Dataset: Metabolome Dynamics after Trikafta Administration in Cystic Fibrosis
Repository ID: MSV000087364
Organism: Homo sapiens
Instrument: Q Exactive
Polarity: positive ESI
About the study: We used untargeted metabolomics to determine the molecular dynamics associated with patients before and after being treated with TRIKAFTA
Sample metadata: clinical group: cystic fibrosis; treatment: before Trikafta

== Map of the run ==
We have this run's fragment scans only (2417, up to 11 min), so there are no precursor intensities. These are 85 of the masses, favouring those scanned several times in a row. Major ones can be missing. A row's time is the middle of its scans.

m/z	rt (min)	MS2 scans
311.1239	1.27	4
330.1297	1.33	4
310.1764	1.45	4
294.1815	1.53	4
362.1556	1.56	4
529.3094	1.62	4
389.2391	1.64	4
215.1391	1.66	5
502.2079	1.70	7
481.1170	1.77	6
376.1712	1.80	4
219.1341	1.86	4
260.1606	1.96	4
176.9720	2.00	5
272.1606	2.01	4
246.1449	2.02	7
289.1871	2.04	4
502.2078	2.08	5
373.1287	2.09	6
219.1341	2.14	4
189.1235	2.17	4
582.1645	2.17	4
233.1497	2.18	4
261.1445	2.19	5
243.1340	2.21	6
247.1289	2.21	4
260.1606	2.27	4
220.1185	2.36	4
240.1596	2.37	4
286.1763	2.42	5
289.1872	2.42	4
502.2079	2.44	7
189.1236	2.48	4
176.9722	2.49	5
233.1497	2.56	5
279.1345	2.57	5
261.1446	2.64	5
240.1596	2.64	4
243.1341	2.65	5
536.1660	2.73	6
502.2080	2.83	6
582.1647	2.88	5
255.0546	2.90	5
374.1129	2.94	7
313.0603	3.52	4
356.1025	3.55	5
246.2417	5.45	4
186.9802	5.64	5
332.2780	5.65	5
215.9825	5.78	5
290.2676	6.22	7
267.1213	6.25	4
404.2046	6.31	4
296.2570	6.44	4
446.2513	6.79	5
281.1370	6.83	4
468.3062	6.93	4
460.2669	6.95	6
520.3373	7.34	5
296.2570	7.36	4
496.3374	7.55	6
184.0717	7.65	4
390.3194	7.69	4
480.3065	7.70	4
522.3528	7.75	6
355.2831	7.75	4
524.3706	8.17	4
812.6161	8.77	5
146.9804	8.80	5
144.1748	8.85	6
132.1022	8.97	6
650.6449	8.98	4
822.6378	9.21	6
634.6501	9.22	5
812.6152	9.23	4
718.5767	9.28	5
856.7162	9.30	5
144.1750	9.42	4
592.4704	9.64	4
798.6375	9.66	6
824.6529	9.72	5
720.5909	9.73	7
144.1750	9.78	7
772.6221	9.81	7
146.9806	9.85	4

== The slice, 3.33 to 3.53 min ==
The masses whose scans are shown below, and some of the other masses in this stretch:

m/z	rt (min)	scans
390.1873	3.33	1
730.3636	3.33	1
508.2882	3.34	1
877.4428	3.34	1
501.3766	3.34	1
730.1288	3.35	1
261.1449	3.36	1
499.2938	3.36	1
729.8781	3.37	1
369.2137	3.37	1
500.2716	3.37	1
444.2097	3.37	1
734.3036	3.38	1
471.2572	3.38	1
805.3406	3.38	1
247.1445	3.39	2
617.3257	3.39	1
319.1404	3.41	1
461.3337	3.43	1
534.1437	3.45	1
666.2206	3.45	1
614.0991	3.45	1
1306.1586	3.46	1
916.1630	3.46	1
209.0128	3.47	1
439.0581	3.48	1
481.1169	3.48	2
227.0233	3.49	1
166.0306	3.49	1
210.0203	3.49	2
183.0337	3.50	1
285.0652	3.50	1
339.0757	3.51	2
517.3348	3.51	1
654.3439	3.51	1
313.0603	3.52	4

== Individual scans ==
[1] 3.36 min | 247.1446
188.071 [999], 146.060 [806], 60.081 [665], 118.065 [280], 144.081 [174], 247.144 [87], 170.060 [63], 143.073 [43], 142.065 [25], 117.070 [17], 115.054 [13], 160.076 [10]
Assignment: Putatively Hypaphorine (C14H18N2O2, [M+H]+): C[N+](C)(C)C(Cc1c[nH]c2ccccc12)C(=O)[O-].
Peak assignments: 60.081: C3H10N+ protonated trimethylamine; 115.054: C9H7+; 117.070: C9H9+; 118.065: C8H8N+ from *c1c[nH]c2ccccc12; 142.065: C10H8N+; 144.081: C10H10N+; 146.060: C9H8NO+; 160.076: C10H10NO+; 170.060: C11H8NO+; 188.071: C11H10NO2+; 247.144: C14H19N2O2+ precursor

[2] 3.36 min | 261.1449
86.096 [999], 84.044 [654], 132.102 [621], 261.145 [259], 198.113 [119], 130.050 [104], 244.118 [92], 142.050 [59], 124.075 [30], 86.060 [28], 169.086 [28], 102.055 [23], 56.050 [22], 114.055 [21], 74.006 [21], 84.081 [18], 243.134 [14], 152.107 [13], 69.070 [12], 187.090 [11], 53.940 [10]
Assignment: C11H20N2O5, seen as [M+H]+. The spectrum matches gamma-Glutamylleucine, CC(C)CC(NC(=O)CCC(N)C(=O)O)C(=O)O (MSI level 2). Regioisomers cannot be ruled out by MS2.
Peak assignments: 56.050: C3H6N+; 84.044: C4H6NO+; 86.060: C4H8NO+; 86.096: C5H12N+; 102.055: C4H8NO2+; 130.050: C5H8NO3+; 132.102: C6H14NO2+; 142.050: C6H8NO3+; 152.107: C9H14NO+; 169.086: C9H13O3+; 198.113: C10H16NO3+; 243.134: C11H19N2O4+; 244.118: C11H18NO5+; 261.145: C11H21N2O5+ precursor

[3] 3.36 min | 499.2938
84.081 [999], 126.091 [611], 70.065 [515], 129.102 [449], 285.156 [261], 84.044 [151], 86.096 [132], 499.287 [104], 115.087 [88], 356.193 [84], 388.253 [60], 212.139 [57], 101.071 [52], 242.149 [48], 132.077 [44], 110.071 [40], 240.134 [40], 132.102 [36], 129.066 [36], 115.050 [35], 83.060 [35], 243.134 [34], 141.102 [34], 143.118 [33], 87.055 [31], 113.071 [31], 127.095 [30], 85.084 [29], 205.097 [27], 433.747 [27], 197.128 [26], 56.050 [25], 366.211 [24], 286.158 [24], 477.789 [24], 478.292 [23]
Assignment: Fragments with one fitting formula: 115.087 C5H11N2O+, 101.071 C4H9N2O+, 86.096 C5H12N+, 84.081 C5H10N+, 84.044 C4H6NO+, 70.065 C4H8N+.

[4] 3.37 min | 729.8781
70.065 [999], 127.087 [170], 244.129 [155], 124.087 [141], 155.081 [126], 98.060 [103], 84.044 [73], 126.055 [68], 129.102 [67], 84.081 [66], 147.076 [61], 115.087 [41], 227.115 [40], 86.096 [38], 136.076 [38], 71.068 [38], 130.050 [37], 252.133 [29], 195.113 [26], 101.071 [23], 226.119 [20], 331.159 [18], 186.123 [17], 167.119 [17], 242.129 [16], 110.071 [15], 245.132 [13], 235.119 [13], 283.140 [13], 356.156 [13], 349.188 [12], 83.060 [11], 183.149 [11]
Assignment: Fragments with one fitting formula: 84.081 C5H10N+, 84.044 C4H6NO+, 70.065 C4H8N+.

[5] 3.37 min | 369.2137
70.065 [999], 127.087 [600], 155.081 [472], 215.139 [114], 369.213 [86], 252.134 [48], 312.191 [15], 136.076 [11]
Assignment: C17H29N4O5+; most likely C17H28N4O5 as [M+H]+. No structure assigned.
Ranked candidates for C17H28N4O5 [M+H]+: CC(C)C(NC(=O)C1CCCN1C(=O)C1CCCN1C(=O)CN)C(=O)O (in silico): 22%; none of these: 78%
Peak assignments: 70.065: C4H8N+; 127.087: C6H11N2O+; 155.081: C7H11N2O2+; 215.139: C10H19N2O3+; 252.134: C12H18N3O3+; 369.213: C17H29N4O5+ precursor

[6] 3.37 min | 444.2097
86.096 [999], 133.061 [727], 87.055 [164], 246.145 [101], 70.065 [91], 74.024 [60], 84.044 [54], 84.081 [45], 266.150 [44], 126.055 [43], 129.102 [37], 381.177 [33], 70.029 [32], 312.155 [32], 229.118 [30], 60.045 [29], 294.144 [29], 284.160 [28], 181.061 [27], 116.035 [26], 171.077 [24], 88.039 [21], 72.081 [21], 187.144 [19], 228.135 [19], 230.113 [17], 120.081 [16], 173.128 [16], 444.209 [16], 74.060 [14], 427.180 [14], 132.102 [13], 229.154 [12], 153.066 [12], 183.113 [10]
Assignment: C18H30N5O8+; most likely C18H29N5O8 as [M+H]+. No structure assigned.
Ranked candidates for C18H29N5O8 [M+H]+: CC(C)CC(NC(=O)C(CO)NC(=O)C1CCC(=O)N1)C(=O)NC(CC(N)=O)C(=O)O (in silico): 16%; none of these: 84%
Peak assignments: 70.065: C4H8N+; 74.024: C2H4NO2+; 84.044: C4H6NO+; 84.081: C5H10N+; 86.096: C5H12N+; 87.055: C3H7N2O+; 126.055: C6H8NO2+; 133.061: C4H9N2O3+; 246.145: C10H20N3O4+; 266.150: C13H20N3O3+; 444.209: C18H30N5O8+ precursor

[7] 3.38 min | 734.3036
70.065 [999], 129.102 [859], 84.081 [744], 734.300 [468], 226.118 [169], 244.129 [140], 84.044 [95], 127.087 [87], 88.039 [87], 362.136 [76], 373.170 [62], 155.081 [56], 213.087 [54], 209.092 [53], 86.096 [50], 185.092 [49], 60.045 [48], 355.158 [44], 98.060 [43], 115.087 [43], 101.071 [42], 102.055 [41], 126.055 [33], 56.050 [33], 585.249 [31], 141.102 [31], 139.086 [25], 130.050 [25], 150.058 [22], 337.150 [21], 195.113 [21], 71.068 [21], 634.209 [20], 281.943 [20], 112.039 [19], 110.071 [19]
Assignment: C29H48N7O13S+; most likely C29H47N7O13S as [M+H]+. No structure assigned.
Ranked candidates for C29H47N7O13S [M+H]+: CSCCC(NC(=O)C(CC(=O)O)NC(=O)C1CCCN1C(=O)C(CCC(=O)O)NC(=O)C(CCCCN)NC(=O)C(N)CC(=O)O)C(=O)O (in silico): 10%; CSCCC(NC(=O)C(CC(=O)O)NC(=O)C1CCCN1C(=O)C(CCC(=O)O)NC(=O)C(CC(=O)O)NC(=O)C(N)CCCCN)C(=O)O (in silico): 4%; none of these: 86%
Peak assignments: 60.045: C2H6NO+; 70.065: C4H8N+; 84.044: C4H6NO+; 84.081: C5H10N+; 86.096: C5H12N+; 88.039: C3H6NO2+; 98.060: C5H8NO+; 101.071: C4H9N2O+; 102.055: C4H8NO2+; 115.087: C5H11N2O+; 127.087: C6H11N2O+; 129.102: C6H13N2O+; 155.081: C7H11N2O2+; 185.092: C8H13N2O3+; 209.092: C10H13N2O3+; 226.118: C10H16N3O3+; 734.300: C29H48N7O13S+ precursor

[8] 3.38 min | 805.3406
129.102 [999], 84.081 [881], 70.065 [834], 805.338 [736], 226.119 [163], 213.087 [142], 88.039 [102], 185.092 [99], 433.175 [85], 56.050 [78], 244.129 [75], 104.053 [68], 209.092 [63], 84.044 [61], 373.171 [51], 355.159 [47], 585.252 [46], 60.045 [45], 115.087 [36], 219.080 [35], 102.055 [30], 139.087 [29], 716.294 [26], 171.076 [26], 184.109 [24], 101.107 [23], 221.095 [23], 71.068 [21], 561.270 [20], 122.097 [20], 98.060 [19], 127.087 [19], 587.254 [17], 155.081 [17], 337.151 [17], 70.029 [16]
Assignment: C32H53N8O14S+; most likely C32H52N8O14S as [M+H]+. No structure assigned.
Ranked candidates for C32H52N8O14S [M+H]+: CSCCC(NC(=O)C(CC(=O)O)NC(=O)C1CCCN1C(=O)C(CCC(=O)O)NC(=O)C(CCCCN)NC(=O)C(N)CC(=O)O)C(=O)NC(C)C(=O)O (in silico): 7%; CSCCC(NC(=O)C(CC(=O)O)NC(=O)C1CCCN1C(=O)C(CCCCN)NC(=O)C(CC(=O)O)NC(=O)C(CO)NC(C)=O)C(=O)NC(C)C(=O)O: 6%; none of these: 87%
Peak assignments: 56.050: C3H6N+; 60.045: C2H6NO+; 70.065: C4H8N+; 84.044: C4H6NO+; 84.081: C5H10N+; 88.039: C3H6NO2+; 104.053: C4H10NS+; 129.102: C6H13N2O+; 226.119: C10H16N3O3+; 805.338: C32H53N8O14S+ precursor

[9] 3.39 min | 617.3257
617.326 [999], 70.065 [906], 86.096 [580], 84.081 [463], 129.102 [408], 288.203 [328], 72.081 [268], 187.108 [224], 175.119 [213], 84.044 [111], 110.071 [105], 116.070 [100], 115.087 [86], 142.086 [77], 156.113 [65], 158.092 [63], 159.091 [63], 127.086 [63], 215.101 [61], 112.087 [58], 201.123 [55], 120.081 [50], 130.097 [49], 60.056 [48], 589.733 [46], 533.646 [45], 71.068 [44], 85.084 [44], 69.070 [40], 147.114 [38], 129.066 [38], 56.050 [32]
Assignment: C25H45N8O10+; most likely C25H44N8O10 as [M+H]+. No structure assigned. Class: Polypeptides. This scan alone may not settle the call.
Peak assignments: 69.070: C5H9+; 70.065: C4H8N+; 72.081: C4H10N+; 84.044: C4H6NO+; 84.081: C5H10N+; 86.096: C5H12N+; 110.071: C5H8N3+; 112.087: C5H10N3+; 115.087: C5H11N2O+; 116.070: C5H10NO2+; 120.081: C8H10N+; 127.086: C6H11N2O+; 129.066: C5H9N2O2+; 129.102: C6H13N2O+; 130.097: C5H12N3O+; 142.086: C7H12NO2+; 147.114: C6H15N2O2+; 156.113: C7H14N3O+; 158.092: C6H12N3O2+; 159.091: C10H11N2+; 175.119: C6H15N4O2+; 187.108: C8H15N2O3+; 201.123: C9H17N2O3+; 288.203: C12H26N5O3+; 617.326: C25H45N8O10+ precursor

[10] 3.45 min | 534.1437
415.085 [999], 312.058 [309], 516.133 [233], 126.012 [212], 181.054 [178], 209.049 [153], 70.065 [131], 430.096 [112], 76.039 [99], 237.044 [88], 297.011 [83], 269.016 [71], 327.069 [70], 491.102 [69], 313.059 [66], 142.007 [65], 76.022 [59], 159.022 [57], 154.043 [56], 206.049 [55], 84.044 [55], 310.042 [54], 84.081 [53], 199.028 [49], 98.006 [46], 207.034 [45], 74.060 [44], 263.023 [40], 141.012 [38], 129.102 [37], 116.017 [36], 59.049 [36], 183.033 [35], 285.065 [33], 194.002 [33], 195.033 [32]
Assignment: Mass differences fit H2O to 516.133. Fragments with one fitting formula: 84.081 C5H10N+, 84.044 C4H6NO+, 76.039 C2H6NO2+, 70.065 C4H8N+.

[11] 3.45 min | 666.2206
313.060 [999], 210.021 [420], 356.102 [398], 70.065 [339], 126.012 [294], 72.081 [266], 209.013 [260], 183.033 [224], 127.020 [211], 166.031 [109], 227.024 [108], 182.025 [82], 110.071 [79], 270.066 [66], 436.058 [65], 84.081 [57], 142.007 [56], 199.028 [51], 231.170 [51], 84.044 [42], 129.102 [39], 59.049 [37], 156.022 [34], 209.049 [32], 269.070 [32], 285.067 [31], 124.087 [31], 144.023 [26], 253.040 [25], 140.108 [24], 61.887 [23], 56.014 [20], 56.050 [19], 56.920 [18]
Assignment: Fragments with one fitting formula: 84.081 C5H10N+, 72.081 C4H10N+, 70.065 C4H8N+.

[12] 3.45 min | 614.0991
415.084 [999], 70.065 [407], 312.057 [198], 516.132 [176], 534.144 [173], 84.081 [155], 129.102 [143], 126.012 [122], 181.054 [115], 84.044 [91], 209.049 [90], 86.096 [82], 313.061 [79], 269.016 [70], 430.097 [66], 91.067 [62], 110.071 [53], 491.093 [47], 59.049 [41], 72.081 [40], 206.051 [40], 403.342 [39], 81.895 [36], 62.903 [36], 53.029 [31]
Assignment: Mass differences fit SO3 to 534.144. Fragments with one fitting formula: 86.096 C5H12N+, 84.081 C5H10N+, 84.044 C4H6NO+, 70.065 C4H8N+.

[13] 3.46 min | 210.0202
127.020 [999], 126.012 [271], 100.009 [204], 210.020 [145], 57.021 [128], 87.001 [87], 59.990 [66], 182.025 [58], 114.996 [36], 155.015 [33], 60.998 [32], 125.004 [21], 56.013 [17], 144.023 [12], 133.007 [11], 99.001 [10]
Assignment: Candidate ion formulas, none certain: C9H8NO3S+ 0.41.

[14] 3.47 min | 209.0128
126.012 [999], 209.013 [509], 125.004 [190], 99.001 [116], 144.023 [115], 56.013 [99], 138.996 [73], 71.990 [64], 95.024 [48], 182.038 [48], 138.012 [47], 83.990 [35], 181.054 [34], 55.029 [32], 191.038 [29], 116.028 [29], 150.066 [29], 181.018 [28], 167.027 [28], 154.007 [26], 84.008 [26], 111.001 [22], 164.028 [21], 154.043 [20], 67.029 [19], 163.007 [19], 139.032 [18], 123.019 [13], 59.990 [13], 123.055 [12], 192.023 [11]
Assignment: Reads as iron adduct ion (FeC8H11NO2+).

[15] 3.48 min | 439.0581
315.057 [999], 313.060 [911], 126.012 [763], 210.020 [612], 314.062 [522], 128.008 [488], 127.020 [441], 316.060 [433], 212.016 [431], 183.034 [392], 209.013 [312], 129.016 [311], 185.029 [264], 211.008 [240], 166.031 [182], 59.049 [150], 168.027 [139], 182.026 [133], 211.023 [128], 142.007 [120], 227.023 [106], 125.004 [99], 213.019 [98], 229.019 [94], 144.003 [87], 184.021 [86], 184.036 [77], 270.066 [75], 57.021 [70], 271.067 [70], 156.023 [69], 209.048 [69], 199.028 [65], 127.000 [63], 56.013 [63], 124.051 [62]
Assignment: Fragments with one fitting formula: 59.049 C3H7O+, 56.013 C2H2NO+.

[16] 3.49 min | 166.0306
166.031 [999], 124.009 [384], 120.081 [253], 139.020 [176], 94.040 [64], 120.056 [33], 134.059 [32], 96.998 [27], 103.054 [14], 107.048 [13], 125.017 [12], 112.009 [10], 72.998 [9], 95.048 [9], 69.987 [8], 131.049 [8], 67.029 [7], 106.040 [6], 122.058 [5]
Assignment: Mass differences fit HCN to 139.020.

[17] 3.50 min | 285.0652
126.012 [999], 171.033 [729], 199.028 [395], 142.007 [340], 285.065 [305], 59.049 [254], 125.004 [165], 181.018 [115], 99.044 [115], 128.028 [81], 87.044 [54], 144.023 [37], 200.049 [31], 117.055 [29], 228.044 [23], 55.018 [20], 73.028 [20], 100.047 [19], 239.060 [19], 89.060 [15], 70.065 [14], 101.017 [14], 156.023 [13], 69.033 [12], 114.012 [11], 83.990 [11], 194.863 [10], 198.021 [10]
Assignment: C10H13N4O4S+; most likely C10H12N4O4S as [M+H]+. No structure assigned.
Peak assignments: 59.049: C3H7O+; 87.044: C4H7O2+; 99.044: C5H7O2+; 126.012: C4H4N3S+; 128.028: C4H6N3S+; 142.007: C4H4N3OS+; 171.033: C5H7N4OS+; 181.018: C6H5N4OS+; 199.028: C6H7N4O2S+; 285.065: C10H13N4O4S+ precursor

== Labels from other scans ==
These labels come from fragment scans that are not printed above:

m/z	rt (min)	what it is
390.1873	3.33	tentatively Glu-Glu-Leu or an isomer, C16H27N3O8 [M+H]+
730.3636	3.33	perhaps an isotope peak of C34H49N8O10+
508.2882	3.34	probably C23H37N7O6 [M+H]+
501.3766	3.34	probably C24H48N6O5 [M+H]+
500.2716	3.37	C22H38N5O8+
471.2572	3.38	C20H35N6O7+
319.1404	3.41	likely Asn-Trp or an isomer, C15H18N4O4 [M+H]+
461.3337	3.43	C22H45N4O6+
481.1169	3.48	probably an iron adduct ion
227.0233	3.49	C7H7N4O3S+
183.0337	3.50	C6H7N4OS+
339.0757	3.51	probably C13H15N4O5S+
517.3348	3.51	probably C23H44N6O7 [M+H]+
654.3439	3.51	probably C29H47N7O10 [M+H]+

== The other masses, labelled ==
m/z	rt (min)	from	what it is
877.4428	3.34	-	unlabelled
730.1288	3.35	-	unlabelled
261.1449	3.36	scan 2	putatively gamma-Glutamylleucine or an isomer, C11H20N2O5 [M+H]+
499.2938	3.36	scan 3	unlabelled
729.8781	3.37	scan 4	unlabelled
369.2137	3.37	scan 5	probably C17H28N4O5 [M+H]+
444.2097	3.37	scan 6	probably C18H29N5O8 [M+H]+
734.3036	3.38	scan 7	probably C29H47N7O13S [M+H]+
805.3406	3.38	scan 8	probably C32H52N8O14S [M+H]+
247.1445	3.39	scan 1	putatively Hypaphorine, C14H18N2O2 [M+H]+
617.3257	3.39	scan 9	probably C25H44N8O10 [M+H]+
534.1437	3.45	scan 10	unlabelled
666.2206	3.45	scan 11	unlabelled
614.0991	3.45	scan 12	unlabelled
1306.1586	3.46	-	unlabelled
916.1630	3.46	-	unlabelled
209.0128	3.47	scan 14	probably an iron adduct ion
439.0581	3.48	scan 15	unlabelled
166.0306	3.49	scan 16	unlabelled
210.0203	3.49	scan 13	unlabelled
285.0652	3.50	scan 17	probably C10H12N4O4S [M+H]+
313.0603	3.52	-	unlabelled